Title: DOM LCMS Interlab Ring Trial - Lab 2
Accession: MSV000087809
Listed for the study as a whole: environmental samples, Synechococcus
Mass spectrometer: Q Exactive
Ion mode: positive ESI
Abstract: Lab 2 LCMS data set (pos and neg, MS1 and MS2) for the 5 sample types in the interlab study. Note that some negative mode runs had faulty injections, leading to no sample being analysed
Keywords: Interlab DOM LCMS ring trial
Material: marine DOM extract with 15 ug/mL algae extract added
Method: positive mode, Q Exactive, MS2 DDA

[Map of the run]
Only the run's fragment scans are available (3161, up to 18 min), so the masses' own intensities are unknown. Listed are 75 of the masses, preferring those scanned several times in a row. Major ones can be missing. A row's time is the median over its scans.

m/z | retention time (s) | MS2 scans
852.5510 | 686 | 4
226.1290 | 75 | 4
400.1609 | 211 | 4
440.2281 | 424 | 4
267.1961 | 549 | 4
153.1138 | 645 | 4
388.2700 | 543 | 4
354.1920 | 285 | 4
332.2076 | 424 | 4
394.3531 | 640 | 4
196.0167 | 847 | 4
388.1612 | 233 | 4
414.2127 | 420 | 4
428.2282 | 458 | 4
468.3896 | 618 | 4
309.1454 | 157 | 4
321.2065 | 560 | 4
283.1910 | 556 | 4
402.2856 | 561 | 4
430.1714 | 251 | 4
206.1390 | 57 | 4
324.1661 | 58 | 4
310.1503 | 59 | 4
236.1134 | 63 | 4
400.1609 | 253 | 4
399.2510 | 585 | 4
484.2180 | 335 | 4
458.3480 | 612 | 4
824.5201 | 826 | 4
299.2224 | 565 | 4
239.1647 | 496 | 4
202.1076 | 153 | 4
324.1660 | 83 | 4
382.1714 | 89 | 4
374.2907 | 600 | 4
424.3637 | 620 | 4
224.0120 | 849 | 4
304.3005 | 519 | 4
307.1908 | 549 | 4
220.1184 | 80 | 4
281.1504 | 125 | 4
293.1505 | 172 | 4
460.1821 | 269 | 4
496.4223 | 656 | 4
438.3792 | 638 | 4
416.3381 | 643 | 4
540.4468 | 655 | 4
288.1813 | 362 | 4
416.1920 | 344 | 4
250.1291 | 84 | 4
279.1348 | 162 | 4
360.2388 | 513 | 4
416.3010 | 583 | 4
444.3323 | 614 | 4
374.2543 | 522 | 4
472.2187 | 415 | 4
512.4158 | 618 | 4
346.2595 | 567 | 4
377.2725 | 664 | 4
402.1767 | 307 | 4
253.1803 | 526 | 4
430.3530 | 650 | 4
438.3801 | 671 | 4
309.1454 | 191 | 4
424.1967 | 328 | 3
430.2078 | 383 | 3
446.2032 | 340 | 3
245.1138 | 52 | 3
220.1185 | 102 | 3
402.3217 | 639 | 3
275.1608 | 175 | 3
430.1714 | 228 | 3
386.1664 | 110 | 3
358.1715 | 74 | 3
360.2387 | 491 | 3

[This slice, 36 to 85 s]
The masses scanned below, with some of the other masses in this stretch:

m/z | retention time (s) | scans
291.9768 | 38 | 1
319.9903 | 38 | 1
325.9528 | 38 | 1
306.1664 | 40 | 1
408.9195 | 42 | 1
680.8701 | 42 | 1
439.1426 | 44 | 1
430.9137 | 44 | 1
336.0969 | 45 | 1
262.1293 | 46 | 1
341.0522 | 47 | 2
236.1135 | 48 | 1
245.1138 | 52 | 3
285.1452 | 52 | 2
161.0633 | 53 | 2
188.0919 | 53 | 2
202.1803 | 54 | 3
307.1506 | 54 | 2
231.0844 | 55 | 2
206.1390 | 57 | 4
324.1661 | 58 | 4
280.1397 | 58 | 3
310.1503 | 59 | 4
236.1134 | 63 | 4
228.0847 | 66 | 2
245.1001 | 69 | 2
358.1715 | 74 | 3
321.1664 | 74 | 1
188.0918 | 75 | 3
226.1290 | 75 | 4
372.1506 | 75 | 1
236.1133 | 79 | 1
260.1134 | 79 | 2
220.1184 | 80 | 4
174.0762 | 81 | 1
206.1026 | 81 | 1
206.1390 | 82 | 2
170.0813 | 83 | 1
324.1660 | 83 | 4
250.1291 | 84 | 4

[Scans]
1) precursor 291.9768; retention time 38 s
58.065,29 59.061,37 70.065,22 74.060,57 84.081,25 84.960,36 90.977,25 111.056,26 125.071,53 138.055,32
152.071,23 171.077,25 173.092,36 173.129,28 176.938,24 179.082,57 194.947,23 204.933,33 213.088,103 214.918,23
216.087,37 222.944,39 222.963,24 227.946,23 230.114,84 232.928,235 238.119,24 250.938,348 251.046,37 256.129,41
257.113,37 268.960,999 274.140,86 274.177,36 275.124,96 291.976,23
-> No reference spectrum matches. No formula scored well. By mass alone: 74.060 C3H8NO+.

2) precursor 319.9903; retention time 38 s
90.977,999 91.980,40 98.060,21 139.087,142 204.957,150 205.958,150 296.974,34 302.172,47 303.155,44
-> Reads as inorganic or metal-containing ion. (p = 0.80)

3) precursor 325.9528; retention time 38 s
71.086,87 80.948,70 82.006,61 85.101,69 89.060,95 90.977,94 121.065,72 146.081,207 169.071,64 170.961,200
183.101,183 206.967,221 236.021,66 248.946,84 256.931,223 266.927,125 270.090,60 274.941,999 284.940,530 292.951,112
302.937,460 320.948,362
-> Reads as inorganic or metal-containing ion. (p = 0.65)

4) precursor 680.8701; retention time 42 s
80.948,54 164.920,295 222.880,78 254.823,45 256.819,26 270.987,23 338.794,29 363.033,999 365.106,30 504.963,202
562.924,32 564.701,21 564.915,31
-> Reads as inorganic or metal-containing ion. (p = 0.80)

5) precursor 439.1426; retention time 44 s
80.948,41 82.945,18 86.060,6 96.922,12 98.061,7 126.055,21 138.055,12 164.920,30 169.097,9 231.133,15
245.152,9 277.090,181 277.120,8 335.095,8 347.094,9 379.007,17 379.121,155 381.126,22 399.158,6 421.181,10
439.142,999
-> Likely formula C15H28O13 ([M+Na]+, ion C15H28NaO13+). (p = 0.86).
Fragment ions: 439.142 C15H28NaO13+ (precursor) | 379.121 C13H24NaO11+ (C2H4O2 lost) | 347.094 C12H20NaO10+ (C3H8O3 lost) | 335.095 C11H20NaO10+ (C4H8O3 lost) | 277.090 C9H18NaO8+ (C6H10O5 lost)

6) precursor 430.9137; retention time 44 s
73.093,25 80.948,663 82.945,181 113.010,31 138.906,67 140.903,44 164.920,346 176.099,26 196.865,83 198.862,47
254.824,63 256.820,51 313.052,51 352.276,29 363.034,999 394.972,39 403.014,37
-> Reads as salt cluster ion. A better scan would help confirm this. (p = 0.82)

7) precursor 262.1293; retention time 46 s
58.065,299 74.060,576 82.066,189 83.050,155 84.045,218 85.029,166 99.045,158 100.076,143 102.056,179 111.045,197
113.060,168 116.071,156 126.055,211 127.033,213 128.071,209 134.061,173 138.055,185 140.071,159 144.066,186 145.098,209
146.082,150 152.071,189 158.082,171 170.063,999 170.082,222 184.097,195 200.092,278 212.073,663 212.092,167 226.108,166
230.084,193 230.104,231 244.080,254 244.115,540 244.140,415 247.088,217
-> Tentative composition C11H20NO6+. (p = 0.53).
Fragment ions: 226.108 C11H16NO4+ (2 H2O lost) | 212.092 C10H14NO4+ | 200.092 C9H14NO4+ (C2H6O2 lost) | 184.097 C9H14NO3+ (C2H6O3 lost) | 170.082 C8H12NO3+ (C3H8O3 lost) | 158.082 C7H12NO3+ (C4H8O3 lost) | 152.071 C8H10NO2+ | 146.082 C6H12NO3+ (C5H8O3 lost) | 144.066 C6H10NO3+ (C5H10O3 lost) | 140.071 C7H10NO2+ (C4H10O4 lost) | 138.055 C7H8NO2+ | 134.061 C8H8NO+ | 128.071 C6H10NO2+ (C5H10O4 lost) | 126.055 C6H8NO2+ (C5H12O4 lost) | 116.071 C5H10NO2+ (C6H10O4 lost) | 113.060 C6H9O2+ (C5H11NO4 lost) | 111.045 C6H7O2+ (C5H13NO4 lost) | 102.056 C4H8NO2+ (C7H12O4 lost) | 100.076 C5H10NO+ (C6H10O5 lost) | 99.045 C5H7O2+ (C6H13NO4 lost) | 85.029 C4H5O2+ (C7H15NO4 lost) | 84.045 C4H6NO+ (C7H14O5 lost) | 83.050 C5H7O+ (C6H13NO5 lost) | 82.066 C5H8N+ (C6H12O6 lost) | 74.060 C3H8NO+ (C8H12O5 lost) | 58.065 C3H8N+
Ranked candidates for C11H19NO6 [M+H]+: Mycosporine serinol, COC1=C(NC(CO)CO)CC(O)(CO)CC1=O (14%) | COC1OC(C)C(O)C(OC(C)=O)C1NC(C)=O (8%) | CC(=O)CC1OC(C(O)CO)C(O)C1NC(C)=O (6%) | COC1C(NC(C)=O)C(O)OC(C)C1OC(C)=O (4%) | something else (68%)

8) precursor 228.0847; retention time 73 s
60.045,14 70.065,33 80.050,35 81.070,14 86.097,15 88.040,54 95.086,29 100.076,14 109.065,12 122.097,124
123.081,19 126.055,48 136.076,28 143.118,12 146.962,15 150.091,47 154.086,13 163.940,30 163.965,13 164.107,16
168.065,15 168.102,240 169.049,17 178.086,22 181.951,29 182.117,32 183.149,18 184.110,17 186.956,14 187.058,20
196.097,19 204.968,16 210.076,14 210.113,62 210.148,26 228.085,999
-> Likely formula C8H15NO5 ([M+Na]+, ion C8H15NNaO5+).

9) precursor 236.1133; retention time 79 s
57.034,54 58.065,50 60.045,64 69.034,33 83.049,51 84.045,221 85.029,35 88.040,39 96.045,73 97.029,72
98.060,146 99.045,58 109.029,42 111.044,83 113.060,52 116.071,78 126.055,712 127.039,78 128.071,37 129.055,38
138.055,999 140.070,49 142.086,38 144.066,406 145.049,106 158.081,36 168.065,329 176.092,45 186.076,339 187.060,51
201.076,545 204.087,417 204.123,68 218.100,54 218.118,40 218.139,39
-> Likely formula C9H17NO6 ([M+H]+, ion C9H18NO6+). (p = 0.89). Likely class: Organooxygen compounds.
Fragment ions: 204.087 C8H14NO5+ (CH4O lost) | 201.076 C9H13O5+ (H2O + NH3 lost) | 187.060 C8H11O5+ | 186.076 C8H12NO4+ | 176.092 C7H14NO4+ (C2H4O2 lost) | 168.065 C8H10NO3+ | 145.049 C6H9O4+ (C3H9NO2 lost) | 144.066 C6H10NO3+ (C3H8O3 lost) | 140.070 C7H10NO2+ | 138.055 C7H8NO2+ | 127.039 C6H7O3+ | 126.055 C6H8NO2+ | 116.071 C5H10NO2+ (C4H8O4 lost) | 113.060 C6H9O2+ (C3H9NO4 lost) | 111.044 C6H7O2+ | 109.029 C6H5O2+ | 99.045 C5H7O2+ (C4H11NO4 lost) | 98.060 C5H8NO+ (C4H10O5 lost) | 97.029 C5H5O2+ | 96.045 C5H6NO+ | 84.045 C4H6NO+ (C5H12O5 lost) | 83.049 C5H7O+ (C4H11NO5 lost) | 60.045 C2H6NO+ (C7H12O5 lost) | 58.065 C3H8N+ (C6H10O6 lost) | 57.034 C3H5O+ (C6H13NO5 lost)

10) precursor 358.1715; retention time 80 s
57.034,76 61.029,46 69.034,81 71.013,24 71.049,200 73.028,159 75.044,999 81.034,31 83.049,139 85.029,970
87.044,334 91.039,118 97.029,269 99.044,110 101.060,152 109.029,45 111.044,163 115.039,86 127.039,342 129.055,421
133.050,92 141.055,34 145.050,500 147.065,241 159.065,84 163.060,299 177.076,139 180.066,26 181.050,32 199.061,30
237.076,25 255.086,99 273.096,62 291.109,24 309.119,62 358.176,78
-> Likely formula C13H24O10 ([M+NH4]+, ion C13H28NO10+). (p = 0.99). Likely class: Organooxygen compounds.
Fragment ions: 309.119 C12H21O9+ | 255.086 C12H15O6+ | 177.076 C7H13O5+ (C6H15NO5 lost) | 163.060 C6H11O5+ (C7H17NO5 lost) | 159.065 C7H11O4+ | 147.065 C6H11O4+ | 145.050 C6H9O4+ | 133.050 C5H9O4+ | 129.055 C6H9O3+ | 127.039 C6H7O3+ | 115.039 C5H7O3+ | 111.044 C6H7O2+ | 109.029 C6H5O2+ | 101.060 C5H9O2+ | 99.044 C5H7O2+ | 97.029 C5H5O2+ | 91.039 C3H7O3+ | 87.044 C4H7O2+ | 85.029 C4H5O2+ | 83.049 C5H7O+ | 75.044 C3H7O2+ | 73.028 C3H5O2+ | 71.049 C4H7O+ | 69.034 C4H5O+ | 61.029 C2H5O2+ | 57.034 C3H5O+

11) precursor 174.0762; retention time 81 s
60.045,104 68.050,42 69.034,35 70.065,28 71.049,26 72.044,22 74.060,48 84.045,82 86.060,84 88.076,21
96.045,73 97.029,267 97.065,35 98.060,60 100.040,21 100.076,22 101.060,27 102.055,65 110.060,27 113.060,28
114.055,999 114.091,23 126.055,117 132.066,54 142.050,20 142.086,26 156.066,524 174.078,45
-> The ion is C7H12NO4+. (p = 1.00).
Fragment ions: 174.078 C7H12NO4+ (precursor) | 156.066 C7H10NO3+ (H2O lost) | 132.066 C5H10NO3+ (C2H2O lost) | 126.055 C6H8NO2+ (CH4O2 lost) | 114.055 C5H8NO2+ (C2H4O2 lost) | 102.055 C4H8NO2+ (C3H4O2 lost) | 98.060 C5H8NO+ (C2H4O3 lost) | 97.029 C5H5O2+ (C2H7NO2 lost) | 96.045 C5H6NO+ (C2H6O3 lost) | 86.060 C4H8NO+ (C3H4O3 lost) | 84.045 C4H6NO+ (C3H6O3 lost) | 74.060 C3H8NO+ (C4H4O3 lost) | 68.050 C4H6N+ (C3H6O4 lost) | 60.045 C2H6NO+ (C5H6O3 lost)

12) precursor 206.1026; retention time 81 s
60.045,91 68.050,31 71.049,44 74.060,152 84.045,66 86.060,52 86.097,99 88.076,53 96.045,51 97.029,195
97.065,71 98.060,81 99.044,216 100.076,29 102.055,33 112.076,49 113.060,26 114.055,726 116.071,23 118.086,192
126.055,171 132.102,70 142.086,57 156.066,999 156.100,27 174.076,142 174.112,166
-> The ion is C8H16NO5+. (p = 1.00).
Fragment ions: 174.076 C7H12NO4+ (CH4O lost) | 156.066 C7H10NO3+ | 142.086 C7H12NO2+ (CH2O2 + H2O lost) | 132.102 C6H14NO2+ (C2H2O3 lost) | 126.055 C6H8NO2+ | 118.086 C5H12NO2+ (C3H4O3 lost) | 114.055 C5H8NO2+ (C3H8O3 lost) | 112.076 C6H10NO+ (C2H6O4 lost) | 99.044 C5H7O2+ (C3H9NO3 lost) | 98.060 C5H8NO+ (C3H8O4 lost) | 97.065 C6H9O+ (C2H7NO4 lost) | 97.029 C5H5O2+ | 96.045 C5H6NO+ | 88.076 C4H10NO+ (C4H6O4 lost) | 86.097 C5H12N+ (C3H4O5 lost) | 86.060 C4H8NO+ (C4H8O4 lost) | 84.045 C4H6NO+ (C4H10O4 lost) | 74.060 C3H8NO+ (C5H8O4 lost) | 71.049 C4H7O+ (C4H9NO4 lost) | 60.045 C2H6NO+ (C6H10O4 lost)

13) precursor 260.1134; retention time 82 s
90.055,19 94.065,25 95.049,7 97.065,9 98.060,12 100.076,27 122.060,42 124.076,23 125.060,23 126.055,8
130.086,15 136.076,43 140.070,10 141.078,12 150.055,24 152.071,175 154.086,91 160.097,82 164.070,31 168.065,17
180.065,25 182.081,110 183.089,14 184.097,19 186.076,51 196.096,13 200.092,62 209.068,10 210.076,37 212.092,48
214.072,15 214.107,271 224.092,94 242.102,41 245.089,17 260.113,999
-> Likely formula C11H17NO6 ([M+H]+, ion C11H18NO6+). (p = 0.97). Likely class: Carboxylic acids and derivatives.
Fragment ions: 260.113 C11H18NO6+ (precursor) | 242.102 C11H16NO5+ (H2O lost) | 224.092 C11H14NO4+ (2 H2O lost) | 214.107 C10H16NO4+ (CH2O2 lost) | 214.072 C9H12NO5+ (C2H6O lost) | 212.092 C10H14NO4+ (CH4O2 lost) | 210.076 C10H12NO4+ | 200.092 C9H14NO4+ (C2H4O2 lost) | 196.096 C10H14NO3+ (CH2O2 + H2O lost) | 186.076 C8H12NO4+ (C3H6O2 lost) | 184.097 C9H14NO3+ (C2H4O3 lost) | 182.081 C9H12NO3+ (C2H6O3 lost) | 180.065 C9H10NO3+ | 168.065 C8H10NO3+ (C3H8O3 lost) | 164.070 C9H10NO2+ | 160.097 C7H14NO3+ (C4H4O3 lost) | 154.086 C8H12NO2+ (C3H6O4 lost) | 152.071 C8H10NO2+ (C3H8O4 lost) | 150.055 C8H8NO2+ | 136.076 C8H10NO+ (C3H8O5 lost) | 130.086 C6H12NO2+ (C5H6O4 lost) | 125.060 C7H9O2+ (C4H9NO4 lost) | 124.076 C7H10NO+ (C4H8O5 lost) | 122.060 C7H8NO+ (C4H10O5 lost) | 100.076 C5H10NO+ (C6H8O5 lost) | 98.060 C5H8NO+ (C6H10O5 lost) | 94.065 C6H8N+ (C5H10O6 lost) | 90.055 C3H8NO2+ (C8H10O4 lost)

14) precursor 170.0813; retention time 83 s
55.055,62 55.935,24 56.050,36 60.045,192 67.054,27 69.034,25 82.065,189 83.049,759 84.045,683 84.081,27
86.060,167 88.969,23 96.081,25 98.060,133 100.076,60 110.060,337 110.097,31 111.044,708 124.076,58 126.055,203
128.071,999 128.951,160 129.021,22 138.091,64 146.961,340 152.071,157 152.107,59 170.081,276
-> The ion is C8H12NO3+. May be an in-source fragment. (p = 1.00).
Fragment ions: 170.081 C8H12NO3+ (precursor) | 152.071 C8H10NO2+ (H2O lost) | 128.071 C6H10NO2+ (C2H2O lost) | 126.055 C6H8NO2+ (C2H4O lost) | 124.076 C7H10NO+ (CH2O2 lost) | 111.044 C6H7O2+ (C2H5NO lost) | 110.060 C6H8NO+ (C2H4O2 lost) | 100.076 C5H10NO+ (C3H2O2 lost) | 98.060 C5H8NO+ (C3H4O2 lost) | 86.060 C4H8NO+ (C4H4O2 lost) | 84.045 C4H6NO+ (C4H6O2 lost) | 83.049 C5H7O+ (C3H5NO2 lost) | 82.065 C5H8N+ (C3H4O3 lost) | 60.045 C2H6NO+ (C6H6O2 lost) | 55.055 C4H7+ (C4H5NO3 lost)

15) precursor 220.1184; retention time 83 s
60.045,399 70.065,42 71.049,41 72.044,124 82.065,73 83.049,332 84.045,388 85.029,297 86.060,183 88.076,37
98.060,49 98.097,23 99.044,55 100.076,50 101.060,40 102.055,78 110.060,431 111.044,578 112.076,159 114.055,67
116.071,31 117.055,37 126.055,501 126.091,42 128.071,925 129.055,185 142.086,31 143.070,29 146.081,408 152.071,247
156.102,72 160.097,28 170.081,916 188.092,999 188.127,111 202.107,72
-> Likely formula C9H17NO5 ([M+H]+, ion C9H18NO5+). (p = 0.99). Likely class: Organooxygen compounds.
Fragment ions: 202.107 C9H16NO4+ (H2O lost) | 188.092 C8H14NO4+ (CH4O lost) | 170.081 C8H12NO3+ | 156.102 C8H14NO2+ (CH2O2 + H2O lost) | 152.071 C8H10NO2+ | 146.081 C6H12NO3+ (C3H6O2 lost) | 129.055 C6H9O3+ (C3H9NO2 lost) | 128.071 C6H10NO2+ (C3H8O3 lost) | 126.091 C7H12NO+ (C2H6O4 lost) | 126.055 C6H8NO2+ | 114.055 C5H8NO2+ (C4H10O3 lost) | 112.076 C6H10NO+ (C3H8O4 lost) | 111.044 C6H7O2+ | 110.060 C6H8NO+ | 102.055 C4H8NO2+ (C5H10O3 lost) | 101.060 C5H9O2+ (C4H9NO3 lost) | 100.076 C5H10NO+ (C4H8O4 lost) | 99.044 C5H7O2+ (C4H11NO3 lost) | 98.060 C5H8NO+ (C4H10O4 lost) | 86.060 C4H8NO+ (C5H10O4 lost) | 85.029 C4H5O2+ (C5H13NO3 lost) | 84.045 C4H6NO+ (C5H12O4 lost) | 83.049 C5H7O+ (C4H11NO4 lost) | 82.065 C5H8N+ (C4H10O5 lost) | 72.044 C3H6NO+ (C6H12O4 lost) | 71.049 C4H7O+ (C5H11NO4 lost) | 70.065 C4H8N+ (C5H10O5 lost) | 60.045 C2H6NO+ (C7H12O4 lost)

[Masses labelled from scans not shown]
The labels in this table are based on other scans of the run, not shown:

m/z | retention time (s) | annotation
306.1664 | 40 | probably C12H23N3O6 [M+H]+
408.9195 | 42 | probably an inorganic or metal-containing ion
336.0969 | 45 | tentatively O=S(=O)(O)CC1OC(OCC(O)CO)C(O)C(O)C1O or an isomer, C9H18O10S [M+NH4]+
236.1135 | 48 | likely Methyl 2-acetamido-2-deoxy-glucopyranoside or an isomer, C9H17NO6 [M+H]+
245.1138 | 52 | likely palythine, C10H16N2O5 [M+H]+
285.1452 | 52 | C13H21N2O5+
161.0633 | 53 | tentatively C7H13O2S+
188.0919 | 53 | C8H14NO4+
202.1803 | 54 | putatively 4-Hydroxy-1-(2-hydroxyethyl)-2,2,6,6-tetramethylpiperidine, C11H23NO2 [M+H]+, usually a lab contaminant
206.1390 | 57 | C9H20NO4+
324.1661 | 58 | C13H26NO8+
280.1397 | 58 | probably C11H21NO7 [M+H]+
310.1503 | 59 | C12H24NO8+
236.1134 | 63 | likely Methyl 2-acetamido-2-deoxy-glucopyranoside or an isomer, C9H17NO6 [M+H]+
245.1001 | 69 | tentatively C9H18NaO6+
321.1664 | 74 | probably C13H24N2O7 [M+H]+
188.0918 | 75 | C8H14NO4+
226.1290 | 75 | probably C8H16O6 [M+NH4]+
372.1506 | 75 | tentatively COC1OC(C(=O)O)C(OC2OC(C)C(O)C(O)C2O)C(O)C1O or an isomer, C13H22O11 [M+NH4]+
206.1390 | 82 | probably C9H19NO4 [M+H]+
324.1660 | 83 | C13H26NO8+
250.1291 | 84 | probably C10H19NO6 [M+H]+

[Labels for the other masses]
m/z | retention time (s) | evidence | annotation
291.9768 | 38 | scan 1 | unknown
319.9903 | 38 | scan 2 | probably an inorganic or metal-containing ion
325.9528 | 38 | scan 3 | probably an inorganic or metal-containing ion
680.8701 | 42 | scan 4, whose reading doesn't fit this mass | unknown
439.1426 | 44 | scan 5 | probably C15H28O13 [M+Na]+
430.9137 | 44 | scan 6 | probably a salt cluster ion
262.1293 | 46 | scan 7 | tentatively C11H20NO6+
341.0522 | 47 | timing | probably [M+Na]+ of the molecule that gives 336.0969 (tentatively O=S(=O)(O)CC1OC(OCC(O)CO)C(O)C(O)C1O or an isomer)
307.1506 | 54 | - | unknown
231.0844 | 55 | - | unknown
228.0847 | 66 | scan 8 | probably C8H15NO5 [M+Na]+
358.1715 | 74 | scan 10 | probably C13H24O10 [M+NH4]+
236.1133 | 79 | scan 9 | probably C9H17NO6 [M+H]+
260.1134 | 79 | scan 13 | probably C11H17NO6 [M+H]+
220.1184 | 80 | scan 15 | probably C9H17NO5 [M+H]+
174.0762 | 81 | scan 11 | C7H12NO4+
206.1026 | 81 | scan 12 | C8H16NO5+
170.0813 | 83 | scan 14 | C8H12NO3+

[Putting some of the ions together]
- At 45 s, 2 masses probably come from one molecule, tentatively O=S(=O)(O)CC1OC(OCC(O)CO)C(O)C(O)C1O or an isomer (C9H18O10S): 336.0969 [M+NH4]+ and 341.0522 [M+Na]+.